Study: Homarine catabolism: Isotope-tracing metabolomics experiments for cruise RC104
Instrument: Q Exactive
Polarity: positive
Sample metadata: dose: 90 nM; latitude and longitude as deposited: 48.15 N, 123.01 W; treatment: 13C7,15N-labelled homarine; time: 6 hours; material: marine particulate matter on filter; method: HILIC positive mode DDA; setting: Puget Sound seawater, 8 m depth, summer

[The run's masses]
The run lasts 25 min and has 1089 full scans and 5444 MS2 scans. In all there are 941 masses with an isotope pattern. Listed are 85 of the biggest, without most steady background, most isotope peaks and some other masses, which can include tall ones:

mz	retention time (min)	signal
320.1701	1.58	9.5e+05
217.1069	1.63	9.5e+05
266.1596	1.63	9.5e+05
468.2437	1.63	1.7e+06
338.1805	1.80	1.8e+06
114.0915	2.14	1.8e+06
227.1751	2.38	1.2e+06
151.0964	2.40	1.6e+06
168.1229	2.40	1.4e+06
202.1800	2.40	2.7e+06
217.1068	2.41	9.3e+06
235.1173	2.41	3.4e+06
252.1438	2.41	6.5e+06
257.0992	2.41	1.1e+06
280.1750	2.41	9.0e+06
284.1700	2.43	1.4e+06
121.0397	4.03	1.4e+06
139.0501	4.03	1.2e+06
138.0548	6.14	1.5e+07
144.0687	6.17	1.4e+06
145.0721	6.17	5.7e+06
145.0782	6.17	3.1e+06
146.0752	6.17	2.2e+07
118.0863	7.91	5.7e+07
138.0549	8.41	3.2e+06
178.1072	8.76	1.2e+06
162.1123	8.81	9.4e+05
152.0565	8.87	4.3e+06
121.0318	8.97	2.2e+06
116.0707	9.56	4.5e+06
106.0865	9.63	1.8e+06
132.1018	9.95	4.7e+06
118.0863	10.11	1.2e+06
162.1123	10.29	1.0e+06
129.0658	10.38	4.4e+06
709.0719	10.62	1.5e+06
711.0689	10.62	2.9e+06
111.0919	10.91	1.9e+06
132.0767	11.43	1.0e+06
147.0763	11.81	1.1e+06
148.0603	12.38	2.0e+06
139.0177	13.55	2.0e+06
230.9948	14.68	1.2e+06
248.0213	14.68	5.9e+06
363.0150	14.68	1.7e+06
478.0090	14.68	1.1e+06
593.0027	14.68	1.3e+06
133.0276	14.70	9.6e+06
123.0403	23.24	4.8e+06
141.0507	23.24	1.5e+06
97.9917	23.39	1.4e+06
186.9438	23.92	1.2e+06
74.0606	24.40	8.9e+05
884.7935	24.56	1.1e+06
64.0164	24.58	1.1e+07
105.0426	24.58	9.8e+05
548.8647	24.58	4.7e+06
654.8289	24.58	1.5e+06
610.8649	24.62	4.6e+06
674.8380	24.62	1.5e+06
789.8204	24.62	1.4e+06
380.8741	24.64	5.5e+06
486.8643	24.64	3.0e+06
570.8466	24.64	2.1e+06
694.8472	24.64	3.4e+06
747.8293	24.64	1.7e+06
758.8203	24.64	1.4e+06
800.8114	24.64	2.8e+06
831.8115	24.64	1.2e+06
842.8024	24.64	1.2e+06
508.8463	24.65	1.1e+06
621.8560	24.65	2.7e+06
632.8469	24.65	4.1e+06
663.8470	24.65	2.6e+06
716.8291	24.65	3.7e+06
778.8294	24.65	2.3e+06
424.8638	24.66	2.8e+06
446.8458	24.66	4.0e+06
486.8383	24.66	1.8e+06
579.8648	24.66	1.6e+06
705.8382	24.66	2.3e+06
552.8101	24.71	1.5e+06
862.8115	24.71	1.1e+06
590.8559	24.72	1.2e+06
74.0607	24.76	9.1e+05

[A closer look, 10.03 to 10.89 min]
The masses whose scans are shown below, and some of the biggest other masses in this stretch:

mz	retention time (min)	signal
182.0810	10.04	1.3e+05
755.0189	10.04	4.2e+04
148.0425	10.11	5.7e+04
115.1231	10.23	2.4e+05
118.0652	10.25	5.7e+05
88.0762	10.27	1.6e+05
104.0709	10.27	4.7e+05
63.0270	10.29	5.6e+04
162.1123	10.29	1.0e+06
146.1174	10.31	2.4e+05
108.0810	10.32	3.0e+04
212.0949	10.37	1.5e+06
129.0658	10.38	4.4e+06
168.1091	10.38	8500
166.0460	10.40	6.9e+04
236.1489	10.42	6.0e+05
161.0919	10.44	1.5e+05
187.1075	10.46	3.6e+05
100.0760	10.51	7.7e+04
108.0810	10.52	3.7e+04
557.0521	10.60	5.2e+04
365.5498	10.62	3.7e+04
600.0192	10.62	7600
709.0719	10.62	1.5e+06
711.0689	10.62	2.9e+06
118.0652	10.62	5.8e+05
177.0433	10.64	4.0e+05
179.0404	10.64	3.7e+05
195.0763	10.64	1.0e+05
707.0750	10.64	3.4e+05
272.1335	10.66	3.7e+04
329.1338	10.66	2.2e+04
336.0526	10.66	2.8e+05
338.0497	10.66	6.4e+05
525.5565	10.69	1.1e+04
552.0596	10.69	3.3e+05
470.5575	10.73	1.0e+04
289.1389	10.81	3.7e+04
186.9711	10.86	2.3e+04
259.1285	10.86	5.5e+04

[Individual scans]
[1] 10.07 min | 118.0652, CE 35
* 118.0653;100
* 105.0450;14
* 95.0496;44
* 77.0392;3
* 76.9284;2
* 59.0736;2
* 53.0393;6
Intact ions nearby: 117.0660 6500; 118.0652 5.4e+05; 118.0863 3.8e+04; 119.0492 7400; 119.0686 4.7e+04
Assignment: Tentative composition C8H8N+.

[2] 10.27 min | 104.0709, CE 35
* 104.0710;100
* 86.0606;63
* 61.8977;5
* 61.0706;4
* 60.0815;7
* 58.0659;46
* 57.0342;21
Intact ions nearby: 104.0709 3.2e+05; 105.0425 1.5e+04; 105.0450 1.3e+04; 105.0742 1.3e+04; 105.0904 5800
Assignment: Tentatively 3-aminoisobutanoic acid, CC(CN)C(=O)O or a related isomer (C4H9NO2, [M+H]+). Estimated probability 0.56.
Fragment ions: 104.0710: precursor | 86.0606: C4H8NO+ | 60.0815: C3H10N+ | 58.0659: C3H8N+ | 57.0342: C3H5O+
Possible structures for C4H9NO2 [M+H]+ (probability): 0.34 3-aminoisobutanoic acid, CC(CN)C(=O)O | 0.66 not listed

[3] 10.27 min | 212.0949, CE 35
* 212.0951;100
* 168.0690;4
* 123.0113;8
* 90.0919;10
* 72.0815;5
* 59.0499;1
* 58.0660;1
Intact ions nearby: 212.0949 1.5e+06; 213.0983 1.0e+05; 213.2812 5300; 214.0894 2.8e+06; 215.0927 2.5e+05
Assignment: Composition C7H18NO4S+; not identified further. Estimated probability 1.00. Likely class: Organic sulfonic acids and derivatives.
Fragment ions: 212.0951: precursor | 168.0690: C5H14NO3S+ | 123.0113: C3H7O3S+ | 90.0919: C4H12NO+ | 72.0815: C4H10N+ | 59.0499: C3H7O+ | 58.0660: C3H8N+

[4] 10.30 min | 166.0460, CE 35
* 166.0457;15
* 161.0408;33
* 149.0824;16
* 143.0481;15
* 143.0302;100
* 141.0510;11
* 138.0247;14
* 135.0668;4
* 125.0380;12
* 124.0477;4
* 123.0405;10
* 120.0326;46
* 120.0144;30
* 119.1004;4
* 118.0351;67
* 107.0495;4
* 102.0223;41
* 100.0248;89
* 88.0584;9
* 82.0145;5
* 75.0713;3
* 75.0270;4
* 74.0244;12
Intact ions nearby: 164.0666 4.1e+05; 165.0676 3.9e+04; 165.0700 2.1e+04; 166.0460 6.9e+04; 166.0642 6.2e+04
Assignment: Probably not a sample metabolite as such: magnesium adduct ion, MgC5H8N3O2+. Estimated probability 0.85. The spectrum may be mixed.

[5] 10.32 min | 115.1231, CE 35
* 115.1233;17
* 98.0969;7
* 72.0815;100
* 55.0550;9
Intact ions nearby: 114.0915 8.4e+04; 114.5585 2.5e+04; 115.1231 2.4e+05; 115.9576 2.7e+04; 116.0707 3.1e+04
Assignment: Likely formula C6H14N2 ([M+H]+, ion C6H15N2+). Estimated probability 0.74.
Fragment ions: 115.1233: precursor | 98.0969: C6H12N+ | 72.0815: C4H10N+ | 55.0550: C4H7+
Possible structures for C6H14N2 [M+H]+ (probability): 0.05 2,4,5-trimethylimidazolidine, CC1NC(C)C(C)N1 | 0.04 2-methyl-1,3-diazepane, CC1NCCCCN1 | 0.04 N'-ethenylbutane-1,4-diamine, C=CNCCCCN | 0.03 2-(aziridin-1-yl)-2-methylpropan-1-amine, CC(C)(CN)N1CC1 | 0.84 not listed

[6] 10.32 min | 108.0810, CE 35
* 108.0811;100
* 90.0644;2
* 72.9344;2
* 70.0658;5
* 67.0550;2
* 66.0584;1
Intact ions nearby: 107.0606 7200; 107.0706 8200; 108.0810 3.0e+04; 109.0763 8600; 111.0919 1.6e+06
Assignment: Tentative composition C7H10N+. Estimated probability 0.81.
Fragment ions: 108.0811: precursor | 70.0658: C4H8N+ | 67.0550: C5H7+
Possible structures for C7H9N [M+H]+ (probability): 0.14 4-(cyclobuten-1-yl)-2,3-dihydroazete, C1=C(C2=NCC2)CC1 | 0.08 1,4-dihydroazocine, C1=CCC=CNC=C1 | 0.78 not listed

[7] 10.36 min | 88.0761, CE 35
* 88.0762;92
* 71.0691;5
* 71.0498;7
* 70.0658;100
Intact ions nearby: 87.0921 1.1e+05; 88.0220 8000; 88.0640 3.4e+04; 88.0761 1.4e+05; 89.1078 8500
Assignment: Precursor loses H2O to 70.0658. Low-mass fragments fit 71.0498 C4H7O+. Formula: undetermined. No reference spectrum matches.

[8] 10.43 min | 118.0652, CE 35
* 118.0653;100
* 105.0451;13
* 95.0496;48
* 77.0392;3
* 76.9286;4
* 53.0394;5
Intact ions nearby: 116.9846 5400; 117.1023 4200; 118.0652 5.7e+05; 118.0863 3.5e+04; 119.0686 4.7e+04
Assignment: Tentative composition C8H8N+.

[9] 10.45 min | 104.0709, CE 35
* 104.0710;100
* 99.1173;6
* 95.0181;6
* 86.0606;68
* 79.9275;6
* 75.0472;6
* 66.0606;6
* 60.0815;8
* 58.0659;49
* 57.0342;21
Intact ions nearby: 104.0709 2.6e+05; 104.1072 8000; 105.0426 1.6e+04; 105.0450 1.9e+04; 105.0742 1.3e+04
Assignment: Tentatively 3-aminoisobutanoic acid, CC(CN)C(=O)O or a related isomer (C4H9NO2, [M+H]+). Estimated probability 0.55.
Fragment ions: 104.0710: precursor | 86.0606: C4H8NO+ | 60.0815: C3H10N+ | 58.0659: C3H8N+ | 57.0342: C3H5O+
Possible structures for C4H9NO2 [M+H]+ (probability): 0.34 3-aminoisobutanoic acid, CC(CN)C(=O)O | 0.66 not listed

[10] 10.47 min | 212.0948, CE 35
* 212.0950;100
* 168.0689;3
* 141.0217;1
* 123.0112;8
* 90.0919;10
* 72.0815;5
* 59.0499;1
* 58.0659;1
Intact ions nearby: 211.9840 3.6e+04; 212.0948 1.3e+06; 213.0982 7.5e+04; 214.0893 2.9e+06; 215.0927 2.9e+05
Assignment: Composition C7H18NO4S+; not identified further. Estimated probability 1.00. Likely class: Organic sulfonic acids and derivatives.
Fragment ions: 212.0950: precursor | 168.0689: C5H14NO3S+ | 141.0217: C3H9O4S+ | 123.0112: C3H7O3S+ | 90.0919: C4H12NO+ | 72.0815: C4H10N+ | 59.0499: C3H7O+ | 58.0659: C3H8N+

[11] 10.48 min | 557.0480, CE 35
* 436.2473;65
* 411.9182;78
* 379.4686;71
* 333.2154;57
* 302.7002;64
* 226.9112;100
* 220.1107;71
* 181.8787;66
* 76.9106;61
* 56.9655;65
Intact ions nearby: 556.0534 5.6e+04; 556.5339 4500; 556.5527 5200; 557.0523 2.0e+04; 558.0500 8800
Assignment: Reads as inorganic or metal-containing ion. Estimated probability 0.65.

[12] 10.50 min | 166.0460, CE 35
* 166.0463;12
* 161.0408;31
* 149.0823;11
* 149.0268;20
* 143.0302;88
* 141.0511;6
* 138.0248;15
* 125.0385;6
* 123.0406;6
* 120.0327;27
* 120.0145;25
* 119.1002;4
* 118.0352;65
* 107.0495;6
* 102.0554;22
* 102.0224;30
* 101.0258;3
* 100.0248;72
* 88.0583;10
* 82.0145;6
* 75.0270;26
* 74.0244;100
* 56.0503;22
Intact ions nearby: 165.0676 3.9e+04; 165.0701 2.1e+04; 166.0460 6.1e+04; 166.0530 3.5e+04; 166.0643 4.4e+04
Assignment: Probably not a sample metabolite as such: magnesium adduct ion, MgC5H8N3O2+. Estimated probability 0.66. The spectrum may be mixed.

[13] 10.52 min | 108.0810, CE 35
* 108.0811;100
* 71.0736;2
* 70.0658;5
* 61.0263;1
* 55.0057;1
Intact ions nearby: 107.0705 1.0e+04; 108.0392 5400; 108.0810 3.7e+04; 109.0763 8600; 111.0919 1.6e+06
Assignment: Tentative composition C7H10N+. A better scan would help confirm this. Estimated probability 0.79.
Fragment ions: 108.0811: precursor | 70.0658: C4H8N+
Possible structures for C7H9N [M+H]+ (probability): 0.19 1,4-dihydroazocine, C1=CCC=CNC=C1 | 0.08 1-azabicyclo[3.2.1]octa-2,5-diene, C1=CN2CC=C(C1)C2 | 0.08 4-methyl-1-azacyclohepta-1,2,6-triene, CC1C=C=NC=CC1 | 0.05 tricyclo[3.2.0.02,4]hept-5-en-6-amine, NC1=C2C(C1)C1CC21 | 0.60 not listed

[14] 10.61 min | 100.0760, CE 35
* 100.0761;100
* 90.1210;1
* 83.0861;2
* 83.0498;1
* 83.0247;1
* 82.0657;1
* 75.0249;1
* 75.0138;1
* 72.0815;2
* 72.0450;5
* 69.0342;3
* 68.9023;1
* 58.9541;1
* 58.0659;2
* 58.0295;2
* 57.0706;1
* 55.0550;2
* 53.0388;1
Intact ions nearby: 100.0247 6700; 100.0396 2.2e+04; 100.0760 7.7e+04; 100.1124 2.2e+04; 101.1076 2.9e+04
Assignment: Likely formula C5H9NO ([M+H]+, ion C5H10NO+). Estimated probability 0.86.
Fragment ions: 100.0761: precursor | 83.0498: C5H7O+ | 82.0657: C5H8N+ | 72.0815: C4H10N+ | 72.0450: C3H6NO+ | 69.0342: C4H5O+ | 58.0659: C3H8N+ | 58.0295: C2H4NO+ | 57.0706: C4H9+ | 55.0550: C4H7+ | 53.0388: C4H5+
Possible structures for C5H9NO [M+H]+ (probability): 0.16 Butyl isocyanate, CCCCN=C=O | 0.07 4-ethylazetidin-2-one, CCC1CC(=O)N1 | 0.77 not listed

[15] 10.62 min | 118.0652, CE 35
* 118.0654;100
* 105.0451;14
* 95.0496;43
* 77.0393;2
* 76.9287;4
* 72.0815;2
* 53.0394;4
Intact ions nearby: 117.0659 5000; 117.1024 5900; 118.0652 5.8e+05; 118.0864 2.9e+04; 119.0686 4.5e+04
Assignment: Tentative composition C8H8N+.

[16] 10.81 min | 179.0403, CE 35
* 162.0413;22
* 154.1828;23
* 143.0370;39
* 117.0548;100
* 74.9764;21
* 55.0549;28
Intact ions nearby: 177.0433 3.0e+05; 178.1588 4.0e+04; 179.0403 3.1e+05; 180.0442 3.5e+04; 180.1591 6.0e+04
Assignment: Formula: undetermined. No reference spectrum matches.

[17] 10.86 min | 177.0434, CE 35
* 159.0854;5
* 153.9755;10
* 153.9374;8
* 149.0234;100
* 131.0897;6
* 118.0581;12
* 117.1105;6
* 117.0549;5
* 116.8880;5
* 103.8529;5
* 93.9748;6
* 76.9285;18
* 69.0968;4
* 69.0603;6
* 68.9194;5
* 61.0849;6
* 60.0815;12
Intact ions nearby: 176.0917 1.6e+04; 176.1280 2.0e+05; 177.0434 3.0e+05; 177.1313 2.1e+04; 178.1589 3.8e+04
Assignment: Low-mass fragments fit 149.0234 C8H5O3+. Formula: undetermined. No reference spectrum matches.

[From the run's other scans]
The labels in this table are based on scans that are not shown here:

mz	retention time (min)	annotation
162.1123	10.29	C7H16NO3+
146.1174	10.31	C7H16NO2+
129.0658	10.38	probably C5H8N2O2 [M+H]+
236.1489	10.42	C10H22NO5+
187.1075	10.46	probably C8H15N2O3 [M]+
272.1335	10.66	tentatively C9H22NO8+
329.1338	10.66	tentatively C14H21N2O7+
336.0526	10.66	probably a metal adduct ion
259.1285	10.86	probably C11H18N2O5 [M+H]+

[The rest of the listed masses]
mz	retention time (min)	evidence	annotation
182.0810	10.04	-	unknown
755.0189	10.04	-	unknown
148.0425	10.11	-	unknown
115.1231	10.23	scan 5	probably C6H14N2 [M+H]+
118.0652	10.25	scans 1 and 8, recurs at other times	tentatively C8H8N+ (perhaps background, or a peak's tail)
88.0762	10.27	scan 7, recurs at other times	unknown (perhaps background, or a peak's tail)
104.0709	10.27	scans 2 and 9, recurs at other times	tentatively 3-aminoisobutanoic acid or an isomer, C4H9NO2 [M+H]+ (perhaps background, or a peak's tail)
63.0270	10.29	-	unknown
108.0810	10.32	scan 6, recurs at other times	tentatively C7H10N+ (perhaps background, or a peak's tail)
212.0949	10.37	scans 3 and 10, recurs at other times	C7H18NO4S+ (perhaps background, or a peak's tail)
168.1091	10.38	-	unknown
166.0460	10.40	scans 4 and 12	probably a magnesium adduct ion
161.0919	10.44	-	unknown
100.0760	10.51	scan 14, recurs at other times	probably C5H9NO [M+H]+ (perhaps background, or a peak's tail)
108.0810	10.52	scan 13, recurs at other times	tentatively C7H10N+ (perhaps background, or a peak's tail)
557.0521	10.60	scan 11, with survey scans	probably an isotope peak of 556.0536
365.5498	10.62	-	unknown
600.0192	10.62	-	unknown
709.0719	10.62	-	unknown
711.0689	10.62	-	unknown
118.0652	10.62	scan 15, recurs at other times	tentatively C8H8N+ (perhaps background, or a peak's tail)
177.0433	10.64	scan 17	unknown
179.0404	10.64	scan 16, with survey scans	probably an isotope peak of 177.0433
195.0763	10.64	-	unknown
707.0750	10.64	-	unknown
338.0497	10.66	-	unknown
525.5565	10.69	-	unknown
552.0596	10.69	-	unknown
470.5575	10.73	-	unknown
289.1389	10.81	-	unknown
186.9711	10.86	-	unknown